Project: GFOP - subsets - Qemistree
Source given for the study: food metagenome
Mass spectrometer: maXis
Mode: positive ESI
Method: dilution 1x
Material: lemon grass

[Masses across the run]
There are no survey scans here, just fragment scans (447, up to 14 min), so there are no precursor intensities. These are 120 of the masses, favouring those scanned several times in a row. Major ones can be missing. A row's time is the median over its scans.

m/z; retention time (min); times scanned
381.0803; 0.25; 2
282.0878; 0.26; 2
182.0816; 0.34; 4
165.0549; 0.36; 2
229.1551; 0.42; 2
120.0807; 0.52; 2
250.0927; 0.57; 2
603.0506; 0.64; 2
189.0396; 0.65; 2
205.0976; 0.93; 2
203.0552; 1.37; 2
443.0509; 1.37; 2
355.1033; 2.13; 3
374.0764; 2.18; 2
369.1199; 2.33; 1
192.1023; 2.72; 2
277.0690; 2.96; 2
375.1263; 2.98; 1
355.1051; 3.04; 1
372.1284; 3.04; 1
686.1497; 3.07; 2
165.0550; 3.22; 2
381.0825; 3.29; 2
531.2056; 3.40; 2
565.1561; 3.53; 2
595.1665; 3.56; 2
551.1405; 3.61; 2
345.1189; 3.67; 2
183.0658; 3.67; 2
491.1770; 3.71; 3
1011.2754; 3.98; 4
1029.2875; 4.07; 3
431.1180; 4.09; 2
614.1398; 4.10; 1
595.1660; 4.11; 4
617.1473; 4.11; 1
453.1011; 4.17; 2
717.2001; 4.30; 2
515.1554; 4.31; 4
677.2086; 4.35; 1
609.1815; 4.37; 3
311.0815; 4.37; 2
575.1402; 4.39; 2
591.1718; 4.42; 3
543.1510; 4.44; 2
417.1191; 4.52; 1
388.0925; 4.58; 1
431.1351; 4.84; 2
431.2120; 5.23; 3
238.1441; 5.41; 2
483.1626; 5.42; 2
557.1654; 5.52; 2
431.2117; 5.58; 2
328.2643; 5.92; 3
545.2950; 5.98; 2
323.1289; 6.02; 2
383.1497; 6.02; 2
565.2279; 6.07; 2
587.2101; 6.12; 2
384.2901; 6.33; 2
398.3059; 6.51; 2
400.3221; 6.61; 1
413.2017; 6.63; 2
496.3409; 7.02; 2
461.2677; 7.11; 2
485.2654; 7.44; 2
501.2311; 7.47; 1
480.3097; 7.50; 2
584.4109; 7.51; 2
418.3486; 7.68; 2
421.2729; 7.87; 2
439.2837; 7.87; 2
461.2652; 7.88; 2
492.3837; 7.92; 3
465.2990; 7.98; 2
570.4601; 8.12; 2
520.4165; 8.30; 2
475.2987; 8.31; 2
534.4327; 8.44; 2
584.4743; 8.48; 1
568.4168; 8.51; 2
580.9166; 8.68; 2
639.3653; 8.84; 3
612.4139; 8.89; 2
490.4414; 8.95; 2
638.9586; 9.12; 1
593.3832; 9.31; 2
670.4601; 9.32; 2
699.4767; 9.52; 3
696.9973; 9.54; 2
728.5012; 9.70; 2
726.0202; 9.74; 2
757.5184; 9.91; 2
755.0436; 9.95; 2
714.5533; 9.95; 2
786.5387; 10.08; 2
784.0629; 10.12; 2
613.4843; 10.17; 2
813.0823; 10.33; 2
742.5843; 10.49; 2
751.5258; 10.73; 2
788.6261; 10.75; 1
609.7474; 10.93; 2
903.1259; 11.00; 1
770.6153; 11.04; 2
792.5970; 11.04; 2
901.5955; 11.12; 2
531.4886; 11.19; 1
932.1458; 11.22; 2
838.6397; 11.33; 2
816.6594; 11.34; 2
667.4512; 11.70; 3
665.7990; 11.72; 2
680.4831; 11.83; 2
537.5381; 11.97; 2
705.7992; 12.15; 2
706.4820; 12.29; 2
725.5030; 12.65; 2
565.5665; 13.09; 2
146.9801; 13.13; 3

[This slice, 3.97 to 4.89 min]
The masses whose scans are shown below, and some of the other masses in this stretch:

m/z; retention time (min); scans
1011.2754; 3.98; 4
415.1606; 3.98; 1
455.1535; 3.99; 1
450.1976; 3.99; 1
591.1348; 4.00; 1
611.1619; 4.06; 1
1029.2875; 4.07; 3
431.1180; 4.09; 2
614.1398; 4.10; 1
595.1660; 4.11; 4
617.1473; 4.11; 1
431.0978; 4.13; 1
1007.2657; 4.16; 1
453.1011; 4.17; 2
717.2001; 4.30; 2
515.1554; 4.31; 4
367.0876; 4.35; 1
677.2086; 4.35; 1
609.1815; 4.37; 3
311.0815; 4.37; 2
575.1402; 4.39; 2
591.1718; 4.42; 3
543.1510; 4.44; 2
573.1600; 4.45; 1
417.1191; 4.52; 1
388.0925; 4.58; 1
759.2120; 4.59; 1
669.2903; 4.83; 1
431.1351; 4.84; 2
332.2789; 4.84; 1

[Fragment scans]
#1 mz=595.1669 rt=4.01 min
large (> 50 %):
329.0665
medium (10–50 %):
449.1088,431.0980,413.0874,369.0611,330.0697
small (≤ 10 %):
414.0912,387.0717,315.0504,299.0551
The ion is C27H31O15+. This scan alone may not settle the call. (p = 0.96).
Assigned peaks: 449.1088: C21H21O11+ (C6H10O4 lost); 431.0980: C21H19O10+ (C6H12O5 lost); 413.0874: C21H17O9+ (C6H14O6 lost); 387.0717: C19H15O9+; 369.0611: C19H13O8+; 329.0665: C17H13O7+; 315.0504: C16H11O7+; 299.0551: C16H11O6+

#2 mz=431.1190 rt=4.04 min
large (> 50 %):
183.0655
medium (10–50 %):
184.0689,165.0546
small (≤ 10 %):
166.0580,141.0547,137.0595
Likely formula C18H22O12 ([M+H]+, ion C18H23O12+). (p = 0.93). Likely class: Organooxygen compounds.
Assigned peaks: 183.0655: C9H11O4+; 165.0546: C9H9O3+; 137.0595: C8H9O2+

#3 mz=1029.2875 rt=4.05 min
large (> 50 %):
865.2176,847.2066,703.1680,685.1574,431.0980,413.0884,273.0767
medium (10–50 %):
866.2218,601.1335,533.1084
Ion formula probably C48H53O25+. (p = 0.59).
Assigned peaks: 865.2176: C42H41O20+ (C6H12O5 lost); 847.2066: C42H39O19+ (C6H14O6 lost); 685.1574: C36H29O14+; 601.1335: C32H25O12+; 431.0980: C21H19O10+; 413.0884: C21H17O9+; 273.0767: C15H13O5+

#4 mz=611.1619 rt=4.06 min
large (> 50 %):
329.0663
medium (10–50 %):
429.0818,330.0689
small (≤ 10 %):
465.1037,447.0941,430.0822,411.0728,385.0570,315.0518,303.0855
The ion is C27H31O16+. (p = 1.00). Likely class: Flavonoids.
Assigned peaks: 465.1037: C21H21O12+ (C6H10O4 lost); 447.0941: C21H19O11+ (C6H12O5 lost); 429.0818: C21H17O10+ (C6H14O6 lost); 329.0663: C17H13O7+; 303.0855: C16H15O6+

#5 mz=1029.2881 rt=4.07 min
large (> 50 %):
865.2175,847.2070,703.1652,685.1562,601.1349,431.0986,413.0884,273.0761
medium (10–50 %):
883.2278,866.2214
Ion formula probably C48H53O25+. (p = 0.59).
Assigned peaks: 883.2278: C42H43O21+ (C6H10O4 lost); 865.2175: C42H41O20+ (C6H12O5 lost); 847.2070: C42H39O19+ (C6H14O6 lost); 703.1652: C36H31O15+; 685.1562: C36H29O14+; 601.1349: C32H25O12+; 431.0986: C21H19O10+; 413.0884: C21H17O9+; 273.0761: C15H13O5+

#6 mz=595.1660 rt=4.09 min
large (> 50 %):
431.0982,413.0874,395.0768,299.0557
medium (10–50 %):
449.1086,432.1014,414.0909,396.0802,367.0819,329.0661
The ion is C27H31O15+. (p = 1.00).
Assigned peaks: 449.1086: C21H21O11+ (C6H10O4 lost); 431.0982: C21H19O10+ (C6H12O5 lost); 413.0874: C21H17O9+ (C6H14O6 lost); 367.0819: C20H15O7+; 329.0661: C17H13O7+; 299.0557: C16H11O6+

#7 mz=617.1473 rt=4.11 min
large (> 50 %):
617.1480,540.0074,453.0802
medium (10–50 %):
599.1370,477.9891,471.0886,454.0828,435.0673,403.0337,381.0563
[M+Na]+ of C27H30O15; a weak lead is Orientin 2''-O-rhamnoside, CC1OC(OC2C(c3c(O)cc(O)c4c(=O)cc(-c5ccc(O)c(O)c5)oc34)OC(CO)C(O)C2O)C(O)C(O)C1O or something close to it. (p = 0.51).
Assigned peaks: 617.1480: C27H30NaO15+ (precursor); 599.1370: C27H28NaO14+ (H2O lost); 471.0886: C21H20NaO11+ (C6H10O4 lost); 453.0802: C21H18NaO10+ (C6H12O5 lost); 435.0673: C21H16NaO9+ (C6H14O6 lost); 381.0563: C18H14NaO8+

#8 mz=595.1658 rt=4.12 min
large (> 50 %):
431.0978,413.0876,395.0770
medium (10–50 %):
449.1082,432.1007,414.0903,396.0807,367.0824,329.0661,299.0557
Appears at about the same time as scan 7, and together they fit one molecule, C27H30O15, as [M+Na]+ there and [M+H]+ here. The ion is then C27H31O15+.
Assigned peaks: 449.1082: C21H21O11+ (C6H10O4 lost); 431.0978: C21H19O10+ (C6H12O5 lost); 413.0876: C21H17O9+ (C6H14O6 lost); 367.0824: C20H15O7+; 329.0661: C17H13O7+; 299.0557: C16H11O6+

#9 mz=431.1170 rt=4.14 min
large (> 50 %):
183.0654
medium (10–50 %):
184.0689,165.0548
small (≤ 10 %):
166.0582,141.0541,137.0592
Likely formula C18H22O12 ([M+H]+, ion C18H23O12+). (p = 0.93). Likely class: Organooxygen compounds.
Assigned peaks: 183.0654: C9H11O4+; 165.0548: C9H9O3+; 141.0541: C7H9O3+; 137.0592: C8H9O2+

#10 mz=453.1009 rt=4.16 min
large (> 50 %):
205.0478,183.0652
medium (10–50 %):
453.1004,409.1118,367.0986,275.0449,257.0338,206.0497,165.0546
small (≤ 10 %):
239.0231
Elutes with scan 2, and together they fit one molecule, C18H22O12, as [M+H]+ there and [M+Na]+ here. The ion is then C18H22NaO12+.
Assigned peaks: 453.1004: C18H22NaO12+ (precursor); 409.1118: C17H22NaO10+ (CO2 lost); 367.0986: C15H20NaO9+ (C3H2O3 lost); 205.0478: C9H10NaO4+; 183.0652: C9H11O4+; 165.0546: C9H9O3+

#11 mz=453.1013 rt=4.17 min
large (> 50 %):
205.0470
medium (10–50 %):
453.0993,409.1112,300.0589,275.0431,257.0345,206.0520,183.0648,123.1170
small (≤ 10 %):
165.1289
Appears at about the same time as scan 2, and the two masses fit one molecule, C18H22O12, as [M+H]+ there and [M+Na]+ here. That would make the ion C18H22NaO12+.
Assigned peaks: 453.0993: C18H22NaO12+ (precursor); 409.1112: C17H22NaO10+ (CO2 lost); 300.0589: C14H13NaO6+•; 205.0470: C9H10NaO4+; 183.0648: C9H11O4+; 123.1170: C9H15+

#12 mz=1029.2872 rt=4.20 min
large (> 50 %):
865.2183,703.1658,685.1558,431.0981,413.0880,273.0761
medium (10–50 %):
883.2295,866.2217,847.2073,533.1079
Ion formula probably C48H53O25+. (p = 0.59).
Assigned peaks: 883.2295: C42H43O21+ (C6H10O4 lost); 865.2183: C42H41O20+ (C6H12O5 lost); 847.2073: C42H39O19+ (C6H14O6 lost); 703.1658: C36H31O15+; 685.1558: C36H29O14+; 431.0981: C21H19O10+; 413.0880: C21H17O9+; 273.0761: C15H13O5+

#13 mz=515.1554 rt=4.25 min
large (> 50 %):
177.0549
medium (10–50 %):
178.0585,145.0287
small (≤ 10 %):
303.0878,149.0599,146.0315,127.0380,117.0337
Ion formula probably C26H27O11+. (p = 0.90). Likely class: Cinnamic acids and derivatives.
Assigned peaks: 177.0549: C10H9O3+; 145.0287: C9H5O2+

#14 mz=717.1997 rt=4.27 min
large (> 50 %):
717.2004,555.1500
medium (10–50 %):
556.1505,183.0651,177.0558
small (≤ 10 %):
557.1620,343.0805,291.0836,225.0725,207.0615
[M+Na]+ of C32H38O17; probably 1,2-Diferuloylgentiobiose, COc1cc(C=CC(=O)OC2OC(COC3OC(CO)C(O)C(O)C3O)C(O)C(O)C2OC(=O)C=Cc2ccc(O)c(OC)c2)ccc1O or a near isomer. (p = 0.83). Likely class: Cinnamic acids and derivatives. This scan alone may not settle the call.
Assigned peaks: 717.2004: C32H38NaO17+ (precursor); 557.1620: C26H30NaO12+ (C6H8O5 lost); 555.1500: C28H27O12+; 343.0805: C18H15O7+; 291.0836: C13H16NaO6+; 225.0725: C9H14NaO5+; 183.0651: C9H11O4+

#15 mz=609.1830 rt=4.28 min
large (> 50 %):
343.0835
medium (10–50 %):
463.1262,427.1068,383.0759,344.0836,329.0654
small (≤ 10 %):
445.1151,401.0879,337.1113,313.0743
The ion is C28H33O15+. This scan alone may not settle the call.

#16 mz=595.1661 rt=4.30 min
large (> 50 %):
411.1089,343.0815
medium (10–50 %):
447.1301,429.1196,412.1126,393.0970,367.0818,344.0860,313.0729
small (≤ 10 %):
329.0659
Appears at about the same time as scan 7, and the two masses fit one molecule, C27H30O15, as [M+Na]+ there and [M+H]+ here. The ion is then C27H31O15+.
Assigned peaks: 447.1301: C22H23O10+ (C5H8O5 lost); 429.1196: C22H21O9+ (C5H10O6 lost); 411.1089: C22H19O8+ (C5H12O7 lost); 367.0818: C20H15O7+; 343.0815: C18H15O7+; 329.0659: C17H13O7+

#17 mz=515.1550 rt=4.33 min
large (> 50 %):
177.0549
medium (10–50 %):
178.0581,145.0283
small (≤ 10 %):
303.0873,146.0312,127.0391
Likely formula C26H26O11 ([M+H]+, ion C26H27O11+). (p = 0.71). Likely class: Cinnamic acids and derivatives.
Structure candidates for C26H28O12 [M+H-H2O]+, most likely first: COc1cc(C=CC(=O)OC2C(O)C(O)C(O)C(OC(=O)C=Cc3ccc(O)c(OC)c3)C2O)ccc1O, p=9%; COc1cc(C=CC(=O)OC2C(O)C(O)C(OC(=O)C=Cc3ccc(O)c(OC)c3)C(O)C2O)ccc1O, p=6%; none of these, p=85%
Assigned peaks: 177.0549: C10H9O3+; 145.0283: C9H5O2+; 127.0391: C6H7O3+

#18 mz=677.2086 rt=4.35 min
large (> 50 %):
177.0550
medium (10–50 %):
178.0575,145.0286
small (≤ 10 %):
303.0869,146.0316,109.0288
helonioside A, COc1cc(C=CC(=O)OCC2OC(CO)(OC3OC(CO)C(O)C(O)C3O)C(OC(=O)C=Cc3ccc(O)c(OC)c3)C2O)ccc1O or a close isomer (C32H38O17, [M+H-H2O]+). (p = 0.93). Likely class: Cinnamic acids and derivatives.
Assigned peaks: 177.0550: C10H9O3+; 145.0286: C9H5O2+

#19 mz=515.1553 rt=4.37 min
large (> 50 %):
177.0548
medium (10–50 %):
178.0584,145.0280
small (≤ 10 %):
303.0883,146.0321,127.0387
Likely formula C26H26O11 ([M+H]+, ion C26H27O11+). (p = 0.71). Likely class: Cinnamic acids and derivatives.
Structure candidates for C26H28O12 [M+H-H2O]+, most likely first: COc1cc(C=CC(=O)OC2C(O)C(O)C(O)C(OC(=O)C=Cc3ccc(O)c(OC)c3)C2O)ccc1O, p=9%; COc1cc(C=CC(=O)OC2C(O)C(O)C(OC(=O)C=Cc3ccc(O)c(OC)c3)C(O)C2O)ccc1O, p=6%; none of these, p=85%
Assigned peaks: 177.0548: C10H9O3+; 145.0280: C9H5O2+; 127.0387: C6H7O3+

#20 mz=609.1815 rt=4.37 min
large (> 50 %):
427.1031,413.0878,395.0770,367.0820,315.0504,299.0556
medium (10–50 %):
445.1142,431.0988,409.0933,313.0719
The ion is C28H33O15+. (p = 0.99). Likely class: Flavonoids.
Assigned peaks: 445.1142: C22H21O10+ (C6H12O5 lost); 431.0988: C21H19O10+ (C7H14O5 lost); 427.1031: C22H19O9+ (C6H14O6 lost); 413.0878: C21H17O9+ (C7H16O6 lost); 367.0820: C20H15O7+; 315.0504: C16H11O7+; 313.0719: C17H13O6+; 299.0556: C16H11O6+

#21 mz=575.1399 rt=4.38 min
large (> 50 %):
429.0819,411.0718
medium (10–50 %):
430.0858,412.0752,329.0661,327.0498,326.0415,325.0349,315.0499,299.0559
Likely formula C27H26O14 ([M+H]+, ion C27H27O14+). (p = 0.96). Likely class: Flavonoids.
Assigned peaks: 429.0819: C21H17O10+ (C6H10O4 lost); 411.0718: C21H15O9+ (C6H12O5 lost); 329.0661: C17H13O7+; 327.0498: C17H11O7+; 326.0415: C17H10O7+•; 325.0349: C17H9O7+; 315.0499: C16H11O7+; 299.0559: C16H11O6+

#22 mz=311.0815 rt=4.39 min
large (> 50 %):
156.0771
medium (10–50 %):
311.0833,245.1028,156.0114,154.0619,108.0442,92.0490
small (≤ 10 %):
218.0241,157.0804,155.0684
Likely Sulfadimethoxine, COc1cc(NS(=O)(=O)c2ccc(N)cc2)nc(OC)n1 (C12H14N4O4S, [M+H]+). (p = 0.79). Likely class: Benzene and substituted derivatives.
Structure candidates for C12H14N4O4S [M+H]+, most likely first: Sulfadimethoxine, COc1cc(NS(=O)(=O)c2ccc(N)cc2)nc(OC)n1, p=79%; sulphamoprine, COc1cc(OC)nc(NS(=O)(=O)c2ccc(N)cc2)n1, p=9%; Sulfadoxine, COc1ncnc(NS(=O)(=O)c2ccc(N)cc2)c1OC, p=5%; none of these, p=7%
Assigned peaks: 311.0833: C12H15N4O4S+ (precursor); 245.1028: C12H13N4O2+ (H2O2S lost); 218.0241: C6H8N3O4S+ (piece *S(=O)(=O)Nc1cc(OC)nc(OC)n1); 156.0771: C6H10N3O2+ (piece *Nc1cc(OC)nc(OC)n1); 156.0114: C6H6NO2S+ (piece *S(=O)(=O)c1ccc(N)cc1); 154.0619: C6H8N3O2+ (piece *Nc1cc(OC)nc(OC)n1); 108.0442: C6H6NO+; 92.0490: C6H6N+ (piece *c1ccc(N)cc1)

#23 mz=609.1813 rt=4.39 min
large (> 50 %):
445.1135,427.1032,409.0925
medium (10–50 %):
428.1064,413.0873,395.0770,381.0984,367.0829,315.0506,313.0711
Likely formula C28H32O15 ([M+H]+, ion C28H33O15+). (p = 0.99).
Assigned peaks: 445.1135: C22H21O10+ (C6H12O5 lost); 427.1032: C22H19O9+ (C6H14O6 lost); 413.0873: C21H17O9+ (C7H16O6 lost); 381.0984: C21H17O7+; 367.0829: C20H15O7+; 315.0506: C16H11O7+; 313.0711: C17H13O6+

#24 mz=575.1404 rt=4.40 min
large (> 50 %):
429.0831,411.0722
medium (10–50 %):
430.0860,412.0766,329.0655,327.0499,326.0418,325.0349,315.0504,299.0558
Likely formula C27H26O14 ([M+H]+, ion C27H27O14+). (p = 0.84). Likely class: Flavonoids.
Assigned peaks: 429.0831: C21H17O10+ (C6H10O4 lost); 411.0722: C21H15O9+ (C6H12O5 lost); 329.0655: C17H13O7+; 327.0499: C17H11O7+; 326.0418: C17H10O7+•; 325.0349: C17H9O7+; 315.0504: C16H11O7+; 299.0558: C16H11O6+

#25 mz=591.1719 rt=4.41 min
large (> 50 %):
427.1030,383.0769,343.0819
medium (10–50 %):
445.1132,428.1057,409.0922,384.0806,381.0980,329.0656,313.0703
Level 3: related to the [M+H]+ ion of Cassiaoccidentalin A, CC1OC(c2c(O)cc3oc(-c4ccc(O)cc4)cc(=O)c3c2O)C(OC2OC(C)C(O)C(O)C2O)C(=O)C1O, with +CH2O (+30.0106 Da). Likely C28H30O14, observed as [M+H]+.
Assigned peaks: 445.1132: C22H21O10+ (C6H10O4 lost); 427.1030: C22H19O9+ (C6H12O5 lost); 409.0922: C22H17O8+ (C6H14O6 lost); 383.0769: C20H15O8+; 381.0980: C21H17O7+; 343.0819: C18H15O7+; 329.0656: C17H13O7+; 313.0703: C17H13O6+

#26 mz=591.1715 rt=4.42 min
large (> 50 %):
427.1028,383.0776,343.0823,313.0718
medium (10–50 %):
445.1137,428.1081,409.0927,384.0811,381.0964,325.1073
Level 3: related to the [M+H]+ ion of Cassiaoccidentalin A, CC1OC(c2c(O)cc3oc(-c4ccc(O)cc4)cc(=O)c3c2O)C(OC2OC(C)C(O)C(O)C2O)C(=O)C1O, with +CH2O (+30.0106 Da). Formula C28H30O14, [M+H]+. Treat the relationship as a lead only.
Assigned peaks: 445.1137: C22H21O10+ (C6H10O4 lost); 427.1028: C22H19O9+ (C6H12O5 lost); 409.0927: C22H17O8+ (C6H14O6 lost); 383.0776: C20H15O8+; 381.0964: C21H17O7+; 343.0823: C18H15O7+; 313.0718: C17H13O6+

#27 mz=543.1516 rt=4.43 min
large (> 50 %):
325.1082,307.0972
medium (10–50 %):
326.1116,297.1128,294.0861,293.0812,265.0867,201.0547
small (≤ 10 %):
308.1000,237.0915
The ion is C27H27O12+. (p = 0.95).
Assigned peaks: 325.1082: C19H17O5+; 307.0972: C19H15O4+; 297.1128: C18H17O4+; 293.0812: C18H13O4+; 265.0867: C17H13O3+; 237.0915: C16H13O2+; 201.0547: C12H9O3+

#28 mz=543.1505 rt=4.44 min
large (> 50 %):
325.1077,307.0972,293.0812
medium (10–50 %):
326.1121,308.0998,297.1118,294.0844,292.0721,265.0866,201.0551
The ion is C27H27O12+. (p = 0.95).
Assigned peaks: 325.1077: C19H17O5+; 307.0972: C19H15O4+; 297.1118: C18H17O4+; 293.0812: C18H13O4+; 292.0721: C18H12O4+•; 265.0866: C17H13O3+; 201.0551: C12H9O3+

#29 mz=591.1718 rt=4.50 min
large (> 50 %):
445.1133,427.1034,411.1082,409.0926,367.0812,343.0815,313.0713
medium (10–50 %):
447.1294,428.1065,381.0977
Likely formula C28H30O14 ([M+H]+, ion C28H31O14+). (p = 0.96). Likely class: Flavonoids.
Structure candidates for C28H30O14 [M+H]+, most likely first: COc1cc(-c2cc(=O)c3c(O)c(C4OC(C)C(O)C(=O)C4OC4OC(C)C(O)C(O)C4O)c(O)cc3o2)ccc1O (in silico), p=13%; none of these, p=87%
Assigned peaks: 447.1294: C22H23O10+ (C6H8O4 lost); 445.1133: C22H21O10+ (C6H10O4 lost); 427.1034: C22H19O9+ (C6H12O5 lost); 411.1082: C22H19O8+ (C6H12O6 lost); 409.0926: C22H17O8+ (C6H14O6 lost); 381.0977: C21H17O7+; 367.0812: C20H15O7+; 343.0815: C18H15O7+; 313.0713: C17H13O6+

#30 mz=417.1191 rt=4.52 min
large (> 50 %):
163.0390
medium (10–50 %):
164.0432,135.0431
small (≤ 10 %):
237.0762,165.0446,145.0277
[M+H]+ of C21H20O9; a weak lead is O=C(C=Cc1ccc(O)c(O)c1)OCC(O)COC(=O)C=Cc1ccc(O)c(O)c1 or something close to it. (p = 0.51).
Structure candidates for C21H20O9 [M+H]+, most likely first: O=C(C=Cc1ccc(O)c(O)c1)OCC(O)COC(=O)C=Cc1ccc(O)c(O)c1, p=31%; O=C(C=Cc1ccc(O)c(O)c1)OCC(CO)OC(=O)C=Cc1ccc(O)c(O)c1, p=14%; none of these, p=55%
Assigned peaks: 237.0762: C12H13O5+ (C9H8O4 lost); 163.0390: C9H7O3+; 145.0277: C9H5O2+; 135.0431: C8H7O2+

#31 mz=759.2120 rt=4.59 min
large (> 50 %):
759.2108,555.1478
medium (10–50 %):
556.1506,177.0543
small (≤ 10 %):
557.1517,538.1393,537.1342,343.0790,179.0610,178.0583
The ion is C34H40NaO18+. (p = 0.96).
Assigned peaks: 759.2108: C34H40NaO18+ (precursor); 537.1342: C26H26NaO11+; 343.0790: C16H16NaO7+; 177.0543: C10H9O3+

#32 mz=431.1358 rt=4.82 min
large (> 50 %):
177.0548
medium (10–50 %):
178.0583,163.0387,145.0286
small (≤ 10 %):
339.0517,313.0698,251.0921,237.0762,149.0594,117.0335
Likely formula C22H22O9 ([M+H]+, ion C22H23O9+). (p = 0.96).
Structure candidates for C22H22O9 [M+H]+, most likely first: COc1cc(C=CC(=O)OCC(CO)OC(=O)C=Cc2ccc(O)c(O)c2)ccc1O, p=25%; COc1cc(C=CC(=O)OCC(O)COC(=O)C=Cc2ccc(O)c(O)c2)ccc1O (in silico), p=9%; none of these, p=66%
Assigned peaks: 313.0698: C17H13O6+ (C5H10O3 lost); 251.0921: C13H15O5+ (C9H8O4 lost); 177.0548: C10H9O3+; 163.0387: C9H7O3+; 149.0594: C9H9O2+; 145.0286: C9H5O2+

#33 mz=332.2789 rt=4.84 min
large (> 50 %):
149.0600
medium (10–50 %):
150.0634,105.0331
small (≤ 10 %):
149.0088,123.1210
Ion formula probably C18H38NO4+.

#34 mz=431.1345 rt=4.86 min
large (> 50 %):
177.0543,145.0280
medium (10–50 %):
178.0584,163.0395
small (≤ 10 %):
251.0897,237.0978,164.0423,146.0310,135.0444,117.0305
Likely formula C22H22O9 ([M+H]+, ion C22H23O9+). (p = 0.96).
Structure candidates for C22H22O9 [M+H]+, most likely first: COc1cc(C=CC(=O)OCC(CO)OC(=O)C=Cc2ccc(O)c(O)c2)ccc1O, p=25%; COc1cc(C=CC(=O)OCC(O)COC(=O)C=Cc2ccc(O)c(O)c2)ccc1O (in silico), p=9%; none of these, p=66%
Assigned peaks: 177.0543: C10H9O3+; 163.0395: C9H7O3+; 145.0280: C9H5O2+; 135.0444: C8H7O2+

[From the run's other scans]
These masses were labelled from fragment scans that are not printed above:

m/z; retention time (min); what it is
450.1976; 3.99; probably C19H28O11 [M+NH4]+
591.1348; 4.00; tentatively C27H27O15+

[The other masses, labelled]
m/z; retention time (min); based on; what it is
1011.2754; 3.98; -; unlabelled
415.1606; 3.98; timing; probably [M+H-H2O]+ of the molecule that gives 450.1976 (C19H28O11)
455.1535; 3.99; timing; probably [M+Na]+ of the molecule that gives 450.1976 (C19H28O11)
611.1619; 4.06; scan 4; C27H31O16+
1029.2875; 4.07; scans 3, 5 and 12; tentatively C48H53O25+
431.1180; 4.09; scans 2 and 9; probably C18H22O12 [M+H]+
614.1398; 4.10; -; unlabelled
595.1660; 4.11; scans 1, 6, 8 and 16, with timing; probably [M+H]+ of the molecule that gives 617.1473 (tentatively Orientin 2''-O-rhamnoside or an isomer)
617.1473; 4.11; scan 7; tentatively Orientin 2''-O-rhamnoside or an isomer, C27H30O15 [M+Na]+
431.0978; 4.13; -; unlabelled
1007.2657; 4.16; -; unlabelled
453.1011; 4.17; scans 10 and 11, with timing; probably [M+Na]+ of the molecule that gives 431.1180 (C18H22O12)
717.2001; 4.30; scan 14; likely 1,2-Diferuloylgentiobiose or an isomer, C32H38O17 [M+Na]+
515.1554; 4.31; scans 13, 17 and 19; probably C26H26O11 [M+H]+
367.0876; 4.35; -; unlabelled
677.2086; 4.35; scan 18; helonioside A or an isomer, C32H38O17 [M+H-H2O]+
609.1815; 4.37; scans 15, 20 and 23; probably C28H32O15 [M+H]+
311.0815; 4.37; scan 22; likely Sulfadimethoxine, C12H14N4O4S [M+H]+, often an added standard
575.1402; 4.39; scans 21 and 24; probably C27H26O14 [M+H]+
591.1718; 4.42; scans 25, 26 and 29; probably C28H30O14 [M+H]+
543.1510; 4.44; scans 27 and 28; C27H27O12+
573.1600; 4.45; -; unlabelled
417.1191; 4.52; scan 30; tentatively O=C(C=Cc1ccc(O)c(O)c1)OCC(O)COC(=O)C=Cc1ccc(O)c(O)c1 or an isomer, C21H20O9 [M+H]+
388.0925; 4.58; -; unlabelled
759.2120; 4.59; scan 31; C34H40NaO18+
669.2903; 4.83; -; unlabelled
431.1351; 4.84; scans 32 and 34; probably C22H22O9 [M+H]+
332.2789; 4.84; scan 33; tentatively C18H38NO4+

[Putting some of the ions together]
- At 3.99 min, 3 masses probably come from one molecule, C19H28O11: 450.1976 [M+NH4]+, 455.1535 [M+Na]+ and 415.1606 [M+H-H2O]+.
- At 4.09 min, 2 masses probably come from one molecule, C18H22O12: 431.1180 [M+H]+ and 453.1011 [M+Na]+.
- At 4.11 min, 2 masses probably come from one molecule, tentatively Orientin 2''-O-rhamnoside or an isomer (C27H30O15): 617.1473 [M+Na]+ and 595.1660 [M+H]+.